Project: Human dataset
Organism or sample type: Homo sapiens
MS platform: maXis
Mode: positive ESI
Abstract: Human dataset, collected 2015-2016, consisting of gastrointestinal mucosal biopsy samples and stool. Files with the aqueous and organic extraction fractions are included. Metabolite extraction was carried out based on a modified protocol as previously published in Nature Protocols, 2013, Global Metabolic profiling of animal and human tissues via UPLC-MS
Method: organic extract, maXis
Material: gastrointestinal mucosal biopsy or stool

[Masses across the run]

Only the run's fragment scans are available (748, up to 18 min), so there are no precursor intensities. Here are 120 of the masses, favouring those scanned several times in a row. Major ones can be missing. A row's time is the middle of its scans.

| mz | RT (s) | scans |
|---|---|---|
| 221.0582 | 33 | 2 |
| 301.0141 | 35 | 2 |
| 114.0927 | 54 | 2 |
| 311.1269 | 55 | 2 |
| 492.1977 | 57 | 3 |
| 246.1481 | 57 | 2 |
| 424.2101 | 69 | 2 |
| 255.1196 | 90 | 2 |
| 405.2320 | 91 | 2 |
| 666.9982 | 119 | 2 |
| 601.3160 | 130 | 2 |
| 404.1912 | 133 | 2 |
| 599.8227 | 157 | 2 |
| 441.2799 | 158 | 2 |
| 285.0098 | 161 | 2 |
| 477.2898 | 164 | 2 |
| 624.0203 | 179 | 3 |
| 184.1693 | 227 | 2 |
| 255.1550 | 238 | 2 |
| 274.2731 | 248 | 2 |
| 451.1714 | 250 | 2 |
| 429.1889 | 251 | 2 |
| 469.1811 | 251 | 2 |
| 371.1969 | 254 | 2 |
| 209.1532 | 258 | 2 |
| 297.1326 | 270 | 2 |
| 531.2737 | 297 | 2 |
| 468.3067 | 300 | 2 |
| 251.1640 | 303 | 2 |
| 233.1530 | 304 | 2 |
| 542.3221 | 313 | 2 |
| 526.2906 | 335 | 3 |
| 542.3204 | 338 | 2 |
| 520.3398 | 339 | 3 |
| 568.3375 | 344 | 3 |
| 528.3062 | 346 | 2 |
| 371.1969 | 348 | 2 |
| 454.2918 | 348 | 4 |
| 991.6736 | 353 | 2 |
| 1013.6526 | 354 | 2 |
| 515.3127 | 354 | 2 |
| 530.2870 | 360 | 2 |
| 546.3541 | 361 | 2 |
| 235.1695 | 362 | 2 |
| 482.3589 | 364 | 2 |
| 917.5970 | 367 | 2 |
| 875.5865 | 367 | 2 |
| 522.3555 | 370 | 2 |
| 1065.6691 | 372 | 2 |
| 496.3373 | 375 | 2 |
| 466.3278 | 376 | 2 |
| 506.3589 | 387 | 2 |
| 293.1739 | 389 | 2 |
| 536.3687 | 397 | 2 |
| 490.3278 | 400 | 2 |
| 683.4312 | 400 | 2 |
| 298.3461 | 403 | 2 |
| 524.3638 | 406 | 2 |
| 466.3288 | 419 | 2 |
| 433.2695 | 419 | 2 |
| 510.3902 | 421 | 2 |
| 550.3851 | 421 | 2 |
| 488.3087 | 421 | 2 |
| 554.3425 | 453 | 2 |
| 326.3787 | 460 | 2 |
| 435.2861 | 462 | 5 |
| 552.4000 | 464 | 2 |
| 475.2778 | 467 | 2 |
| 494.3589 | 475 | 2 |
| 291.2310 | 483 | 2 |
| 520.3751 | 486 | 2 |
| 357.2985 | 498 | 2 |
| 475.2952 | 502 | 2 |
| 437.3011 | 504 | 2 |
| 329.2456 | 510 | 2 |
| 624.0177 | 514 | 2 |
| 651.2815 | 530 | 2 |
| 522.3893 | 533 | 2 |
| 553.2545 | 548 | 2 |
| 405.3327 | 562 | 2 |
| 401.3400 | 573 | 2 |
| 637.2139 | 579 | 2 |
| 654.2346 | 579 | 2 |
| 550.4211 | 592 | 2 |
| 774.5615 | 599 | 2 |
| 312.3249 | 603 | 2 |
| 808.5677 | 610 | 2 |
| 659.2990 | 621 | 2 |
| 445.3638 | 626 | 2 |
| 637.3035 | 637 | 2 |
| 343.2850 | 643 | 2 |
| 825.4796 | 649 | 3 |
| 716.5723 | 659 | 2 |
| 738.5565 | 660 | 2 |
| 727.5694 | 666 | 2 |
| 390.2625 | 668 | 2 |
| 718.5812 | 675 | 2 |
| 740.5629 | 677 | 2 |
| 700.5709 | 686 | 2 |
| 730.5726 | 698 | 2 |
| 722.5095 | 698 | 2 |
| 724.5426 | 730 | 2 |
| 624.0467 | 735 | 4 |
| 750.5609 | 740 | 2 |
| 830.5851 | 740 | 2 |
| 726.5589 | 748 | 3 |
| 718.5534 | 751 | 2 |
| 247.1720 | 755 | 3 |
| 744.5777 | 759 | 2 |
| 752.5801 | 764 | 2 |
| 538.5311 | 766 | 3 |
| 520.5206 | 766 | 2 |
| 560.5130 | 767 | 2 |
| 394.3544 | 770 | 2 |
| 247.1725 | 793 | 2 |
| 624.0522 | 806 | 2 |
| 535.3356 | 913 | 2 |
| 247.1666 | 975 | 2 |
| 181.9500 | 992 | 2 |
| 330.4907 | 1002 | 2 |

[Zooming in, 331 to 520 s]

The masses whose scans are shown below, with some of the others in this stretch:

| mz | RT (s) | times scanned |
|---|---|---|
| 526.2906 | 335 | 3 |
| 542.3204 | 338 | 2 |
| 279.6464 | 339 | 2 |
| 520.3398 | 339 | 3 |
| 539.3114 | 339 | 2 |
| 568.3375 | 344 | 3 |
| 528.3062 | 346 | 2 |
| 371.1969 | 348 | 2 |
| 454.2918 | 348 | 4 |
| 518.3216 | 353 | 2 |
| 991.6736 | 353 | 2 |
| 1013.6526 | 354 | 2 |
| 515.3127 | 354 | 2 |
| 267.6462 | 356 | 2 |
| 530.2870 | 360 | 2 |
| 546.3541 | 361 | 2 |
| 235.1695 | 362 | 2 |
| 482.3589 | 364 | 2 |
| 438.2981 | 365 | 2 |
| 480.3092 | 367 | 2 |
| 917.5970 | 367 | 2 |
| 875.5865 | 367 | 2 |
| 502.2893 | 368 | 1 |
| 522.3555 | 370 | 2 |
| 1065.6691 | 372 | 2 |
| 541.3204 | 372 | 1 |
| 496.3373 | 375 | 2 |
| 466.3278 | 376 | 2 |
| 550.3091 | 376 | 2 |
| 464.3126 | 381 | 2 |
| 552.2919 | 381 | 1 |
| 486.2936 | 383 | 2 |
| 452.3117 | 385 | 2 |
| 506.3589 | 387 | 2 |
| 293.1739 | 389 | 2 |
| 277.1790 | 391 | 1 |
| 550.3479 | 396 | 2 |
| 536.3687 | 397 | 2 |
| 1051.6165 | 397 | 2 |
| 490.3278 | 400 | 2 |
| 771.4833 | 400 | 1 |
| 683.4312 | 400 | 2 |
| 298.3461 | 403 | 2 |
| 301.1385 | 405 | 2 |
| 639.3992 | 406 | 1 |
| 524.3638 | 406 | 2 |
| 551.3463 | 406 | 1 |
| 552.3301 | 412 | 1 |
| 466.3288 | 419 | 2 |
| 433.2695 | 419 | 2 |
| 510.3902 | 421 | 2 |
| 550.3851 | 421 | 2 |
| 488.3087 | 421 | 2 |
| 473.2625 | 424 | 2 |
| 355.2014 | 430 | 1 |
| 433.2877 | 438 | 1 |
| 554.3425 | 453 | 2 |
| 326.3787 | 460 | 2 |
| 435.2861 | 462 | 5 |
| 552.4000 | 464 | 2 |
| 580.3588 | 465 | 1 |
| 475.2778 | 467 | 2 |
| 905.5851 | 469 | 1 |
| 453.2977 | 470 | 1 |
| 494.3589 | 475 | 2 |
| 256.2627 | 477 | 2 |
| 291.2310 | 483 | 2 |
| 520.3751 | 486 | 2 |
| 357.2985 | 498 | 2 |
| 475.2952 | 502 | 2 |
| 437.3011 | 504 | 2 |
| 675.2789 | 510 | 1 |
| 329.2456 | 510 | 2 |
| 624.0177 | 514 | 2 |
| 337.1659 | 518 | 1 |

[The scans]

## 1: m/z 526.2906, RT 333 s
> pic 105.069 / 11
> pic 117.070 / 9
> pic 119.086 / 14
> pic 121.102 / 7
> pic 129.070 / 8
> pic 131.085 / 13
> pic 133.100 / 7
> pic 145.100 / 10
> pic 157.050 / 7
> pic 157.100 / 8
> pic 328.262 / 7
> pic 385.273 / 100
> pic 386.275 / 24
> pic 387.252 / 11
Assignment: [M+H]+ of LPE 22:6, C27H44NO7P (rule-based lipid annotation).
Peaks:
  105.069 C8H9+
  117.070 C9H9+
  119.086 C9H11+
  121.102 C9H13+
  129.070 C10H9+
  131.085 C10H11+
  145.100 C11H13+
  157.050 C7H9O4+

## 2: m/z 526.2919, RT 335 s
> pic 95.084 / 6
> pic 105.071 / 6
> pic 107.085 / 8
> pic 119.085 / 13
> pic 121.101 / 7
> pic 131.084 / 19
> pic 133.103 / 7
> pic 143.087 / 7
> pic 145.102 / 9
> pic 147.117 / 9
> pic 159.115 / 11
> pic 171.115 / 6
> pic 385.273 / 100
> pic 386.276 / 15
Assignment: [M+H]+ of LPE 22:6, C27H44NO7P (rule-based lipid annotation).
Peaks:
  105.071 C8H9+
  107.085 C8H11+
  119.085 C9H11+
  121.101 C9H13+
  145.102 C11H13+
  147.117 C11H15+
  385.273 C25H37O3+

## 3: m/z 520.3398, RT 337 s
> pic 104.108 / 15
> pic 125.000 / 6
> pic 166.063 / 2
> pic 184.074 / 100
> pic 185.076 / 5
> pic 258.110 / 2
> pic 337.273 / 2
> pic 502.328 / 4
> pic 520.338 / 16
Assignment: LPC 18:2, C26H50NO7P, [M+H]+; lysophosphatidylcholine by its class-specific fragments.
Peaks:
  104.108 C5H14NO+
  125.000 C2H6O4P+
  184.074 C5H15NO4P+
  520.338 precursor

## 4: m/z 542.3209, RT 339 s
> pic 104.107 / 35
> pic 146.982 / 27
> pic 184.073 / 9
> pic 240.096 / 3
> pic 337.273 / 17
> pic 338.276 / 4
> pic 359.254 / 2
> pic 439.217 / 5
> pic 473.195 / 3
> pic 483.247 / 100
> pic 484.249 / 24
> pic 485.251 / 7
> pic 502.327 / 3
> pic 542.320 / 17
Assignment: Comes out with scan 3, and together they fit one molecule, C26H50NO7P, as [M+H]+ there and [M+Na]+ here. That would make the ion C26H50NNaO7P+.
Peaks:
  104.107 C5H14NO+
  146.982 C2H5NaO4P+
  483.247 C23H41NaO7P+
  542.320 precursor

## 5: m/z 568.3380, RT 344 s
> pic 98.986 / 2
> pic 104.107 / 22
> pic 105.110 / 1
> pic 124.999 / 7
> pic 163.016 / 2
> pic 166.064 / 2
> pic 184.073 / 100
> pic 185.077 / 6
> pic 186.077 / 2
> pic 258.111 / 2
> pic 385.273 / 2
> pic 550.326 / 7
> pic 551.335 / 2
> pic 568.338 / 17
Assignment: lysophosphatidylcholine; LPC 22:6; C30H50NO7P; [M+H]+.
Peaks:
  104.107 C5H14NO+
  124.999 C2H6O4P+
  184.073 C5H15NO4P+
  568.338 precursor

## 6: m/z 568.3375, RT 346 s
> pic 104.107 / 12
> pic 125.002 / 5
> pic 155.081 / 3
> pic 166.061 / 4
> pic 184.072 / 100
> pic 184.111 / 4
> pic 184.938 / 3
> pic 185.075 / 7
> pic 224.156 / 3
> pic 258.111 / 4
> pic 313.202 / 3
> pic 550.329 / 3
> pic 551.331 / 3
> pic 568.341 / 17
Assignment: Lipid: LPC 22:6 (C30H50NO7P, [M+H]+).
Peaks:
  104.107 C5H14NO+
  184.072 C5H15NO4P+
  258.111 C8H21NO6P+
  568.341 precursor

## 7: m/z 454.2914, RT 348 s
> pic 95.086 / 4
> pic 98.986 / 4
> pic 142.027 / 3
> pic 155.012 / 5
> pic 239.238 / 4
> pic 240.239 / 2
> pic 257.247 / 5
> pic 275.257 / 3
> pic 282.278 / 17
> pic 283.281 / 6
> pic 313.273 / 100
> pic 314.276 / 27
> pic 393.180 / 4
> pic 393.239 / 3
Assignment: Fragments are those of a lysophosphatidylethanolamine. Mass fits LPE 16:0, C21H44NO7P, as [M+H]+. The spectrum gives chain length, not branching or attachment site.
Peaks:
  257.247 C16H33O2+
  282.278 C18H36NO+
  313.273 C19H37O3+

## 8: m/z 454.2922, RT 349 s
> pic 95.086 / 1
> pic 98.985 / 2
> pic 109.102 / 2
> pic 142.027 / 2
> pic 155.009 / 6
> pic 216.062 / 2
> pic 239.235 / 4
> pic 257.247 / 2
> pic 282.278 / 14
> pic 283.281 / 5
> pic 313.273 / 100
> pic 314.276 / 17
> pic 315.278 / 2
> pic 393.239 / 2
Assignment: LPE 16:0, C21H44NO7P, [M+H]+; lysophosphatidylethanolamine by its class-specific fragments.
Peaks:
  282.278 C18H36NO+
  313.273 C19H37O3+

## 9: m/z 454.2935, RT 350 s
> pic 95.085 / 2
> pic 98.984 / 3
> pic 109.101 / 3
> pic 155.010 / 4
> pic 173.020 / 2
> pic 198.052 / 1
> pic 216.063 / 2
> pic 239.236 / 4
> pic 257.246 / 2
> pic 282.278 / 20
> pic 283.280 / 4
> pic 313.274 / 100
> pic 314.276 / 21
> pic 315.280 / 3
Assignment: lysophosphatidylethanolamine; LPE 16:0; C21H44NO7P; [M+H]+.
Peaks:
  155.010 C3H8O5P+
  239.236 C16H31O+
  282.278 C18H36NO+
  313.274 C19H37O3+

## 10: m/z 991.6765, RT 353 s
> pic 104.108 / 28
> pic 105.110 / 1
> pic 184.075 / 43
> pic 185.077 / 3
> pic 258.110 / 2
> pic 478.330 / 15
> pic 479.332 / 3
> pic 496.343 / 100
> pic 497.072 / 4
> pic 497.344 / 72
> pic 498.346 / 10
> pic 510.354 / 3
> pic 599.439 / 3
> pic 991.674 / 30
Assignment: Ion formula C48H101N2O14P2+; adduct and structure open. (p = 0.98). Likely class: Glycerophospholipids.
Peaks:
  104.108 C5H14NO+
  991.674 precursor

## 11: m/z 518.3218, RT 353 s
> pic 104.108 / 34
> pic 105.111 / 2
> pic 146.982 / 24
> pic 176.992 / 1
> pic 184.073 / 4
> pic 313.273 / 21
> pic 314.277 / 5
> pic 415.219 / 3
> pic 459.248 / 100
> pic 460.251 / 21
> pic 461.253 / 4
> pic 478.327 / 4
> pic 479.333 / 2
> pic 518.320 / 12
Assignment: Level 3: C24H50NO7P | [M+Na]+ | LPC 16:0 or isomer. The spectrum gives chain length, not branching or attachment site. (lysophosphatidylcholine).
Peaks:
  104.108 C5H14NO+
  146.982 C2H5NaO4P+
  176.992 C3H7NaO5P+
  313.273 C19H37O3+
  459.248 C21H41NaO7P+
  518.320 precursor

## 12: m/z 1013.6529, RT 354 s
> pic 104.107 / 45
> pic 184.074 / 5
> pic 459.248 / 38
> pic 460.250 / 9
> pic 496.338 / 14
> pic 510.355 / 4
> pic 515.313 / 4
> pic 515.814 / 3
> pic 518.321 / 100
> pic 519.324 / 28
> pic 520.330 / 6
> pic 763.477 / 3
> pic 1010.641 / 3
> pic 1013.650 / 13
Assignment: Appears at about the same time as scan 11, and together they fit one molecule, C24H50NO7P, as [M+Na]+ there and [2M+Na]+ here. That would make the ion C48H100N2NaO14P2+.
Peaks:
  104.107 C5H14NO+

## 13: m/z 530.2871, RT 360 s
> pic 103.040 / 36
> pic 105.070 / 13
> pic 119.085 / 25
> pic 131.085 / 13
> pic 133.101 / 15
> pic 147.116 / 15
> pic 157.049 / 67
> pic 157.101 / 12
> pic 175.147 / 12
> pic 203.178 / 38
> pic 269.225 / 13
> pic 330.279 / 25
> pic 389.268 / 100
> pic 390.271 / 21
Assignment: Likely formula C26H44NO8P ([M+H]+, ion C26H45NO8P+). (p = 0.95).
Possible structures for C26H44NO8P [M+H]+ (probability):
  CCCCCC=CCC=CCC=CCC=CCCCC(=O)OCC(COP(=O)(O)OCCN)OC=O (in silico) (0.07)
  CCCCCC=CCC=CCC=CCC=CCCCC(=O)OC(COC=O)COP(=O)(O)OCCN (in silico) (0.06)
  something else (0.87)
Peaks:
  103.040 C4H7O3+
  105.070 C8H9+
  119.085 C9H11+
  131.085 C10H11+
  133.101 C10H13+
  147.116 C11H15+
  157.049 C7H9O4+
  157.101 C12H13+
  175.147 C13H19+
  269.225 C20H29+
  330.279 C22H36NO+
  389.268 C24H37O4+

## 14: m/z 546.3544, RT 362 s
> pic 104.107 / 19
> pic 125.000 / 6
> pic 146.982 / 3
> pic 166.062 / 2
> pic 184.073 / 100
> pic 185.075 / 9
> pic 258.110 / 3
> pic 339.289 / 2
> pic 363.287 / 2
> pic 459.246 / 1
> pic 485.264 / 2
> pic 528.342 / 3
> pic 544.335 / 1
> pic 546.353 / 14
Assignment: Likely formula C28H52NO7P ([M+H]+, ion C28H53NO7P+). (p = 1.00).
Peaks:
  104.107 C5H14NO+
  125.000 C2H6O4P+
  184.073 C5H15NO4P+
  546.353 precursor

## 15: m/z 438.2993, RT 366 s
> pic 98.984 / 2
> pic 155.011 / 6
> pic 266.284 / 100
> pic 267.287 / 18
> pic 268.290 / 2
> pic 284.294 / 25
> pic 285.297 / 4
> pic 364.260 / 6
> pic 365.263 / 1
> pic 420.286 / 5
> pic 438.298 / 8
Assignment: Lipid LPE O-16:1 (C21H44NO6P, [M+H]+), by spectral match.
Peaks:
  98.984 H4O4P+
  155.011 C3H8O5P+
  266.284 C18H36N+
  284.294 C18H38NO+
  364.260 C18H39NO4P+
  420.286 C21H43NO5P+
  438.298 precursor

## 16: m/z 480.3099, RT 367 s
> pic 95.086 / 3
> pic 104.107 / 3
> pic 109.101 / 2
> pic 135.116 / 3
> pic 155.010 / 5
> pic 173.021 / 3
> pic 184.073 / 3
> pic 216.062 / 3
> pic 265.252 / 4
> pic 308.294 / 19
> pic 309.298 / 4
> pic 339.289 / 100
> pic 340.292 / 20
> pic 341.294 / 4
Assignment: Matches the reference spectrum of LPE 18:1: C23H46NO7P, ion [M+H]+. (lysophosphatidylethanolamine).
Peaks:
  95.086 C7H11+
  109.101 C8H13+
  135.116 C10H15+
  155.010 C3H8O5P+
  173.021 C3H10O6P+
  265.252 C18H33O+
  308.294 C20H38NO+
  339.289 C21H39O3+

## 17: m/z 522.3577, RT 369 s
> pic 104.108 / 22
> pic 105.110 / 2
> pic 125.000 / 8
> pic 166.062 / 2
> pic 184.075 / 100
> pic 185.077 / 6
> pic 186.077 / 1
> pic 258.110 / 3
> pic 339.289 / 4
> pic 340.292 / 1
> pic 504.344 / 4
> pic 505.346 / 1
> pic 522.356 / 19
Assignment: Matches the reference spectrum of LPC 18:1: C26H52NO7P, ion [M+H]+. The chain is known only by its carbons and double bonds. (lysophosphatidylcholine).
Peaks:
  104.108 C5H14NO+
  125.000 C2H6O4P+
  166.062 C5H13NO3P+
  184.075 C12H10NO+
  258.110 C8H21NO6P+
  339.289 C21H39O3+
  504.344 C26H51NO6P+
  522.356 precursor

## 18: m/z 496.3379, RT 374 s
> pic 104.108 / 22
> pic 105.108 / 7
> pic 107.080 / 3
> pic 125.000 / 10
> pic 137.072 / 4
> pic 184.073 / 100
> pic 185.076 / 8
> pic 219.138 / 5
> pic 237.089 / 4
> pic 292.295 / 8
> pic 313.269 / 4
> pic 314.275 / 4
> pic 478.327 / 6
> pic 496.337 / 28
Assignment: [M+H]+ of LPC 16:0, C24H50NO7P (rule-based lipid annotation).
Peaks:
  104.108 C5H14NO+
  125.000 C2H6O4P+
  184.073 C5H15NO4P+
  219.138 C14H19O2+
  478.327 C24H49NO6P+
  496.337 precursor

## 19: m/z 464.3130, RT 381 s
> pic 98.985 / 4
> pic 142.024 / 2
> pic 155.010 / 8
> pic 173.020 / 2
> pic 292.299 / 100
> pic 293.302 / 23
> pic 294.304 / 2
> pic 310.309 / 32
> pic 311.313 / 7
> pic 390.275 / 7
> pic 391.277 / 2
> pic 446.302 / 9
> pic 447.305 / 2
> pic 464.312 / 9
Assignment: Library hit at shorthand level: LPE O-18:2 | C23H46NO6P | [M+H]+. Belongs to ether lysophosphatidylethanolamine.
Peaks:
  155.010 C3H8O5P+
  292.299 C20H38N+
  310.309 C20H40NO+
  390.275 C20H41NO4P+
  446.302 C23H45NO5P+
  464.312 precursor

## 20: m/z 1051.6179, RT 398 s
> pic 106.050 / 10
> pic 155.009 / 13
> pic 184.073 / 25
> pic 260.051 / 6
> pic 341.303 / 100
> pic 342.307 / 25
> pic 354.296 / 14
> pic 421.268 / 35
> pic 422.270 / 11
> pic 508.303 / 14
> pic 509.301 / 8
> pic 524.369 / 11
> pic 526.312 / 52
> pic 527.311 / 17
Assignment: Ion formula C48H97N2O18P2+; adduct and structure open. (p = 0.95). Likely class: Glycerophospholipids.
Peaks:
  106.050 C3H8NO3+
  155.009 C5H3N2O4+
  184.073 C5H15NO4P+
  341.303 C21H41O3+

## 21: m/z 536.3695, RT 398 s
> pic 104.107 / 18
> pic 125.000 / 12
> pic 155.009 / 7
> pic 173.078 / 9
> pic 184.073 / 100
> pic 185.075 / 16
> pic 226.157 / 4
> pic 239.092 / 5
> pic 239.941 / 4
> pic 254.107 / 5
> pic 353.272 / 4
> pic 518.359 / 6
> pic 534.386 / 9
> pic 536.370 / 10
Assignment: [M+H]+ of LPC 19:1, C27H54NO7P (rule-based lipid annotation).
Peaks:
  104.107 C5H14NO+
  125.000 C2H6O4P+
  184.073 C5H15NO4P+
  226.157 C9H25NO3P+
  518.359 C27H53NO6P+
  536.370 precursor

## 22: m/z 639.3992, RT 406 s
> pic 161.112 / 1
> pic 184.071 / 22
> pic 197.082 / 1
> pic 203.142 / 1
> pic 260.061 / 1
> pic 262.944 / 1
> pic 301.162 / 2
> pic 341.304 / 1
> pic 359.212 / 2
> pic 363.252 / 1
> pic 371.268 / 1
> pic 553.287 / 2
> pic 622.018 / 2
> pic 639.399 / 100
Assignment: Best ion formula, uncertain: C30H60N2O10P+. A better scan would help confirm this.

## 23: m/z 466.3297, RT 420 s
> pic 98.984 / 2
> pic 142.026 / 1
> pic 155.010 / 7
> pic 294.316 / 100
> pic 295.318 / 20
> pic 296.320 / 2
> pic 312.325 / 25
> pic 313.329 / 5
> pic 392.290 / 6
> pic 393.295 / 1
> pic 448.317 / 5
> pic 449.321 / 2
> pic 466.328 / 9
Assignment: Ion formula C23H49NO6P+; adduct and structure open. (p = 1.00). Likely class: Glycerophospholipids.
Peaks:
  155.010 C3H8O5P+
  294.316 C20H40N+
  312.325 C20H42NO+
  392.290 C20H43NO4P+
  448.317 C23H47NO5P+
  466.328 precursor

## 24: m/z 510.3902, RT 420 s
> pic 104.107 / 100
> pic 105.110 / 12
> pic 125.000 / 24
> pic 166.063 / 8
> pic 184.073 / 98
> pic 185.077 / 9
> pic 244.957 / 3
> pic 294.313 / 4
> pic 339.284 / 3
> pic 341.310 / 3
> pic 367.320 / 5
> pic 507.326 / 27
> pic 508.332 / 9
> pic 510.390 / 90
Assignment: Level 3: C26H56NO6P | [M+H]+ | LPC O-18:0 or isomer. (ether lysophosphatidylcholine).
Peaks:
  104.107 C5H14NO+
  125.000 C2H6O4P+
  184.073 C5H15NO4P+
  510.390 precursor

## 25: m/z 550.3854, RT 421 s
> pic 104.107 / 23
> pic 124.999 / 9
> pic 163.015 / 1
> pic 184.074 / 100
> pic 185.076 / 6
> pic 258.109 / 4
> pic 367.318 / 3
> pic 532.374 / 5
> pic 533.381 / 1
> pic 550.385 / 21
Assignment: LPC 20:1, C28H56NO7P, [M+H]+; lysophosphatidylcholine by its class-specific fragments.
Peaks:
  104.107 C5H14NO+
  124.999 C2H6O4P+
  184.074 C5H15NO4P+
  532.374 C28H55NO6P+
  550.385 precursor

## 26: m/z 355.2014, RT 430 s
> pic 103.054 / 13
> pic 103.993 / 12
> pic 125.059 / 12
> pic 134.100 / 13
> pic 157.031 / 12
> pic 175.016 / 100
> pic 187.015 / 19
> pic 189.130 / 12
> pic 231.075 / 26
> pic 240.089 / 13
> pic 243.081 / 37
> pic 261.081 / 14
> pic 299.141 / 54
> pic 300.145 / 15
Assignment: Neutral losses: C4H8 to 299.141. Fragments with one fitting formula: 103.054 C8H7+. No confident formula. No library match.

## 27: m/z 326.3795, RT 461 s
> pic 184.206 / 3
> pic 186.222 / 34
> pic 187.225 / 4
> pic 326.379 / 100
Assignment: [M]+ of C22H48N: Didecyl-dimethylammonium, CCCCCCCCCC[N+](C)(C)CCCCCCCCCC, or an isomer much like it. (p = 0.95).
Possible structures for C22H48N [M]+ (probability):
  Didecyl-dimethylammonium, CCCCCCCCCC[N+](C)(C)CCCCCCCCCC (0.48)
  something else (0.52)
Peaks:
  184.206 C12H26N+
  186.222 C12H28N+
  326.379 precursor

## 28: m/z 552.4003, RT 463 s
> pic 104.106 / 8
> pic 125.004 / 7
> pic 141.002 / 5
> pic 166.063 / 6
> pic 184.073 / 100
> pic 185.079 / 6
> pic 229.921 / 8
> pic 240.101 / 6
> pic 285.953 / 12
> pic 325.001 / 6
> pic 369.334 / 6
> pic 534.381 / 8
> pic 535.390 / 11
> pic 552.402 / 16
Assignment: LPC 20:0, C28H58NO7P, [M+H]+; lysophosphatidylcholine by its class-specific fragments. The spectrum gives chain length, not branching or attachment site.
Peaks:
  104.106 C5H14NO+
  166.063 C5H13NO3P+
  184.073 C5H15NO4P+
  552.402 precursor

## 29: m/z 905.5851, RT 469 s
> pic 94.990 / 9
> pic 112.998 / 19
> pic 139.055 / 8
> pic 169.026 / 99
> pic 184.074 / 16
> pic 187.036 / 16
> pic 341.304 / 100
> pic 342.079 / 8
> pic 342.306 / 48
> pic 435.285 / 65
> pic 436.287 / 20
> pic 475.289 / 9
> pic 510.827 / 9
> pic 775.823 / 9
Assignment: Best ion formula, uncertain: C44H91O14P2+. A better scan would help confirm this. (p = 0.90).
Peaks:
  94.990 CH4O3P+
  139.055 C11H7+
  169.026 C4H10O5P+
  187.036 C4H12O6P+
  341.304 C21H41O3+
  435.285 C22H44O6P+

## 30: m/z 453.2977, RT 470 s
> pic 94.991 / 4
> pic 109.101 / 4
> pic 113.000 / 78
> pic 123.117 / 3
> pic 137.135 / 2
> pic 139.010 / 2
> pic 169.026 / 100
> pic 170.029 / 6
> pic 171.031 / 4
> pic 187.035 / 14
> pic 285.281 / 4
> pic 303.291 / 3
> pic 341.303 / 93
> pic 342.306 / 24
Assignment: [M+H]+ of C22H45O7P; a weak lead is CCCCCCCCCCCCCCCCCC(=O)OCC(O)COP(=O)(O)OC or something close to it. (p = 0.53). Likely class: Glycerophospholipids.
Possible structures for C22H45O7P [M+H]+ (probability):
  CCCCCCCCCCCCCCCCCC(=O)OCC(O)COP(=O)(O)OC (0.39)
  CCCCCCCCCCCCCCCCCC(=O)OC(CO)COP(=O)(O)OC (in silico) (0.03)
  something else (0.58)
Peaks:
  109.101 C8H13+
  113.000 CH6O4P+
  169.026 C4H10O5P+
  341.303 C21H41O3+

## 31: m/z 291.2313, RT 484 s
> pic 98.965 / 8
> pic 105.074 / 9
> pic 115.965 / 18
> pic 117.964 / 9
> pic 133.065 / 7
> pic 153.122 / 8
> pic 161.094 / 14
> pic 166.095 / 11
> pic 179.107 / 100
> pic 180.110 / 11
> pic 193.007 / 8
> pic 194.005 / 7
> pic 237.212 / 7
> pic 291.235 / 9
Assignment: Ion formula C19H31O2+; adduct and structure open. (p = 0.94).
Peaks:
  133.065 C9H9O+
  179.107 C11H15O2+
  291.235 precursor

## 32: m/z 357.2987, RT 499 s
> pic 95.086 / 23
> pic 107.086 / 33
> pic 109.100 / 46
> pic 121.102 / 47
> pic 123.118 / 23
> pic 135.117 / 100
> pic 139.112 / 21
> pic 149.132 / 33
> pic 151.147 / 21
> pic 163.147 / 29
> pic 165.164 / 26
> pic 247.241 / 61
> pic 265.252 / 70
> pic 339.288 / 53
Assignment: [M+H]+ of C21H40O4. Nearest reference: MG 18:1; the fit is partial.
Peaks:
  95.086 C7H11+
  107.086 C8H11+
  109.100 C8H13+
  121.102 C9H13+
  123.118 C9H15+
  135.117 C10H15+
  139.112 C9H15O+
  149.132 C11H17+
  165.164 C12H21+
  247.241 C18H31+
  265.252 C18H33O+
  339.288 C21H39O3+

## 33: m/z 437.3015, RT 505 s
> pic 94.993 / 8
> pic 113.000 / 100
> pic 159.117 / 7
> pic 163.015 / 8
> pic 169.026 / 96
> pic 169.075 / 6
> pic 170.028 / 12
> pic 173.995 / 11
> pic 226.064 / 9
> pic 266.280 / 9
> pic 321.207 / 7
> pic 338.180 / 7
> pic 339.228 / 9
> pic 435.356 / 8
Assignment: Ion formula C27H42NaO3+; adduct and structure open. This ion alone may not settle the call. (p = 0.91).
Peaks:
  159.117 C12H15+
  169.026 C9H6NaO2+
  339.228 C21H32NaO2+

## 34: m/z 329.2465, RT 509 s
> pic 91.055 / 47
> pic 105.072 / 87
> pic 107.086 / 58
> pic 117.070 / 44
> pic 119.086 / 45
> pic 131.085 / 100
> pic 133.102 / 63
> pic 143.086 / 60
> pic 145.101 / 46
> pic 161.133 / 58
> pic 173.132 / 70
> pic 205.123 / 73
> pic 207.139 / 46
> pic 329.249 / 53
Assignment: Ion formula C22H33O2+; adduct and structure open. (p = 1.00).
Peaks:
  91.055 C7H7+
  107.086 C8H11+
  117.070 C9H9+
  119.086 C9H11+
  131.085 C10H11+
  133.102 C10H13+
  143.086 C11H11+
  145.101 C11H13+
  161.133 C12H17+
  173.132 C13H17+
  205.123 C13H17O2+
  207.139 C13H19O2+
  329.249 precursor

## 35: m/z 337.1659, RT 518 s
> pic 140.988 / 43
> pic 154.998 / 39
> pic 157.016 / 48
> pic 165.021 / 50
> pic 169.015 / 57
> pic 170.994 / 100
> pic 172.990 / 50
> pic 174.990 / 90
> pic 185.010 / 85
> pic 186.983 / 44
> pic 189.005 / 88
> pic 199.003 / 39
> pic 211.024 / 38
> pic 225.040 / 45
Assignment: Likely metal adduct ion. A better scan would help confirm this. (p = 0.66)

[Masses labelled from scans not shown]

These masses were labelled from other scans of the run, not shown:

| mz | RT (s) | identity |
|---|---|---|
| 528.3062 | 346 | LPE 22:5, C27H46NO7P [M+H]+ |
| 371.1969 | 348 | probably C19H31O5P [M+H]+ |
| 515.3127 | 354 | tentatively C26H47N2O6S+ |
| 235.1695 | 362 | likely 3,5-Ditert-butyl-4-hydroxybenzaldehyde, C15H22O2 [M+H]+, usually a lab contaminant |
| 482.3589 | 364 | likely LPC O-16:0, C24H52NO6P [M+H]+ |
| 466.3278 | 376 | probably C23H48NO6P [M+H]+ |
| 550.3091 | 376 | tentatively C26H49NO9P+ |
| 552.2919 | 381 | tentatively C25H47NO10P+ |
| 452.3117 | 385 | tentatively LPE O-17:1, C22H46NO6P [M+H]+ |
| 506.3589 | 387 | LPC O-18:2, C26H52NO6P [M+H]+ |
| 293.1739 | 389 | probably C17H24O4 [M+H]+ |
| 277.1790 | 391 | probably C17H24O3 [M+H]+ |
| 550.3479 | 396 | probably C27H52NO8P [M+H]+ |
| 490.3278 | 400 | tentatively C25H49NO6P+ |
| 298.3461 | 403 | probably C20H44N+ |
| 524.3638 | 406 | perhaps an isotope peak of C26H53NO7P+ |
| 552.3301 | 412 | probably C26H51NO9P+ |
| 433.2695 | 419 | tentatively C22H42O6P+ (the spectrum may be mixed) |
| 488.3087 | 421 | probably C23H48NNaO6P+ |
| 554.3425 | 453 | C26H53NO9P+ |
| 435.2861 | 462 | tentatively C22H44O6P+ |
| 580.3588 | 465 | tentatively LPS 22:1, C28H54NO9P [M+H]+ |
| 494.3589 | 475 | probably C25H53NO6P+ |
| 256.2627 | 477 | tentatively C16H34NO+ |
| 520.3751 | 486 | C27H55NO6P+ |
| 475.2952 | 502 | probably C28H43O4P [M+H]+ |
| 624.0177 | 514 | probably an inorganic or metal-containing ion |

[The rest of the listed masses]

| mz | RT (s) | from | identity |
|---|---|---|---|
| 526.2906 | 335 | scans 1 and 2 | LPE 22:6, C27H44NO7P [M+H]+ |
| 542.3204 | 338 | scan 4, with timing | probably [M+Na]+ of the molecule that gives 520.3398 (LPC 18:2) |
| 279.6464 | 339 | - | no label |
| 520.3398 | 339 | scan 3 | LPC 18:2, C26H50NO7P [M+H]+ |
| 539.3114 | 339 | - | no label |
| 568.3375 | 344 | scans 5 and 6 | LPC 22:6, C30H50NO7P [M+H]+ |
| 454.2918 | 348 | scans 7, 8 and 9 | LPE 16:0, C21H44NO7P [M+H]+ |
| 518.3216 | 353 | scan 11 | tentatively LPC 16:0 or an isomer, C24H50NO7P [M+Na]+ |
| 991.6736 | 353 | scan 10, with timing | probably [2M+H]+ of the molecule that gives 518.3216 (tentatively LPC 16:0 or an isomer) |
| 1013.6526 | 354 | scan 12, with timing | probably [2M+Na]+ of the molecule that gives 518.3216 (tentatively LPC 16:0 or an isomer) |
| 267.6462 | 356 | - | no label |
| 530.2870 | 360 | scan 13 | probably C26H44NO8P [M+H]+ |
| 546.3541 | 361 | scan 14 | probably C28H52NO7P [M+H]+ |
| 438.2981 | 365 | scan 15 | putatively LPE O-16:1, C21H44NO6P [M+H]+ |
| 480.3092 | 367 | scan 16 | putatively LPE 18:1, C23H46NO7P [M+H]+ |
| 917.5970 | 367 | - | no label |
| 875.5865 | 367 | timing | probably [2M+H]+ of the molecule that gives 438.2981 (putatively LPE O-16:1) |
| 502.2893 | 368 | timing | probably [M+Na]+ of the molecule that gives 480.3092 (putatively LPE 18:1) |
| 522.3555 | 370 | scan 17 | putatively LPC 18:1, C26H52NO7P [M+H]+ |
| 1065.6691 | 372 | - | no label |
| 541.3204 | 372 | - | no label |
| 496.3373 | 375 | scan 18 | LPC 16:0, C24H50NO7P [M+H]+ |
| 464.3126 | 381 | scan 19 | putatively LPE O-18:2, C23H46NO6P [M+H]+ |
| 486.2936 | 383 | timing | probably [M+Na]+ of the molecule that gives 464.3126 (putatively LPE O-18:2) |
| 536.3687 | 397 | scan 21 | LPC 19:1, C27H54NO7P [M+H]+ |
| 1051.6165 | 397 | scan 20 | C48H97N2O18P2+ |
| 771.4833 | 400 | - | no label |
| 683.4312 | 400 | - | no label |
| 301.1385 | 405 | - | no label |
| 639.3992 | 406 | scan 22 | tentatively C30H60N2O10P+ |
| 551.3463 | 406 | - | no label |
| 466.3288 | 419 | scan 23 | C23H49NO6P+ |
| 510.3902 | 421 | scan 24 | tentatively LPC O-18:0 or an isomer, C26H56NO6P [M+H]+ |
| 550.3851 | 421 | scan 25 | LPC 20:1, C28H56NO7P [M+H]+ |
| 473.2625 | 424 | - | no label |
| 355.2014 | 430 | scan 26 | no label |
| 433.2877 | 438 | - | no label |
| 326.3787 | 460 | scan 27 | Didecyl-dimethylammonium or an isomer, C22H48N [M]+, usually a lab contaminant |
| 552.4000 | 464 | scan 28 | LPC 20:0, C28H58NO7P [M+H]+ |
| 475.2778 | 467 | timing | probably [M+Na]+ of the molecule that gives 453.2977 (tentatively CCCCCCCCCCCCCCCCCC(=O)OCC(O)COP(=O)(O)OC or an isomer) |
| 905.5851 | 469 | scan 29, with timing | probably [2M+H]+ of the molecule that gives 453.2977 (tentatively CCCCCCCCCCCCCCCCCC(=O)OCC(O)COP(=O)(O)OC or an isomer) |
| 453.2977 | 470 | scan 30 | tentatively CCCCCCCCCCCCCCCCCC(=O)OCC(O)COP(=O)(O)OC or an isomer, C22H45O7P [M+H]+ |
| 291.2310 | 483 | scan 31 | C19H31O2+ |
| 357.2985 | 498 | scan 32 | tentatively MG 18:1 or an isomer, C21H40O4 [M+H]+ |
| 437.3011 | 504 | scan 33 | probably C27H42NaO3+ |
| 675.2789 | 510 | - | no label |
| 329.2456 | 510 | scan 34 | C22H33O2+ |
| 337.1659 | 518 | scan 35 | probably a metal adduct ion |

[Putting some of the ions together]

- At 339 s, 2 masses probably come from one molecule, LPC 18:2 (C26H50NO7P): 520.3398 [M+H]+ and 542.3204 [M+Na]+.
- At 353 s, 3 masses probably come from one molecule, tentatively LPC 16:0 or an isomer (C24H50NO7P): 518.3216 [M+Na]+, 991.6736 [2M+H]+ and 1013.6526 [2M+Na]+.
- At 365 s, 2 masses probably come from one molecule, putatively LPE O-16:1 (C21H44NO6P): 438.2981 [M+H]+ and 875.5865 [2M+H]+.
- At 367 s, 2 masses probably come from one molecule, putatively LPE 18:1 (C23H46NO7P): 480.3092 [M+H]+ and 502.2893 [M+Na]+.
- At 381 s, 2 masses probably come from one molecule, putatively LPE O-18:2 (C23H46NO6P): 464.3126 [M+H]+ and 486.2936 [M+Na]+.
- At 470 s, 3 masses probably come from one molecule, tentatively CCCCCCCCCCCCCCCCCC(=O)OCC(O)COP(=O)(O)OC or an isomer (C22H45O7P): 453.2977 [M+H]+, 475.2778 [M+Na]+ and 905.5851 [2M+H]+.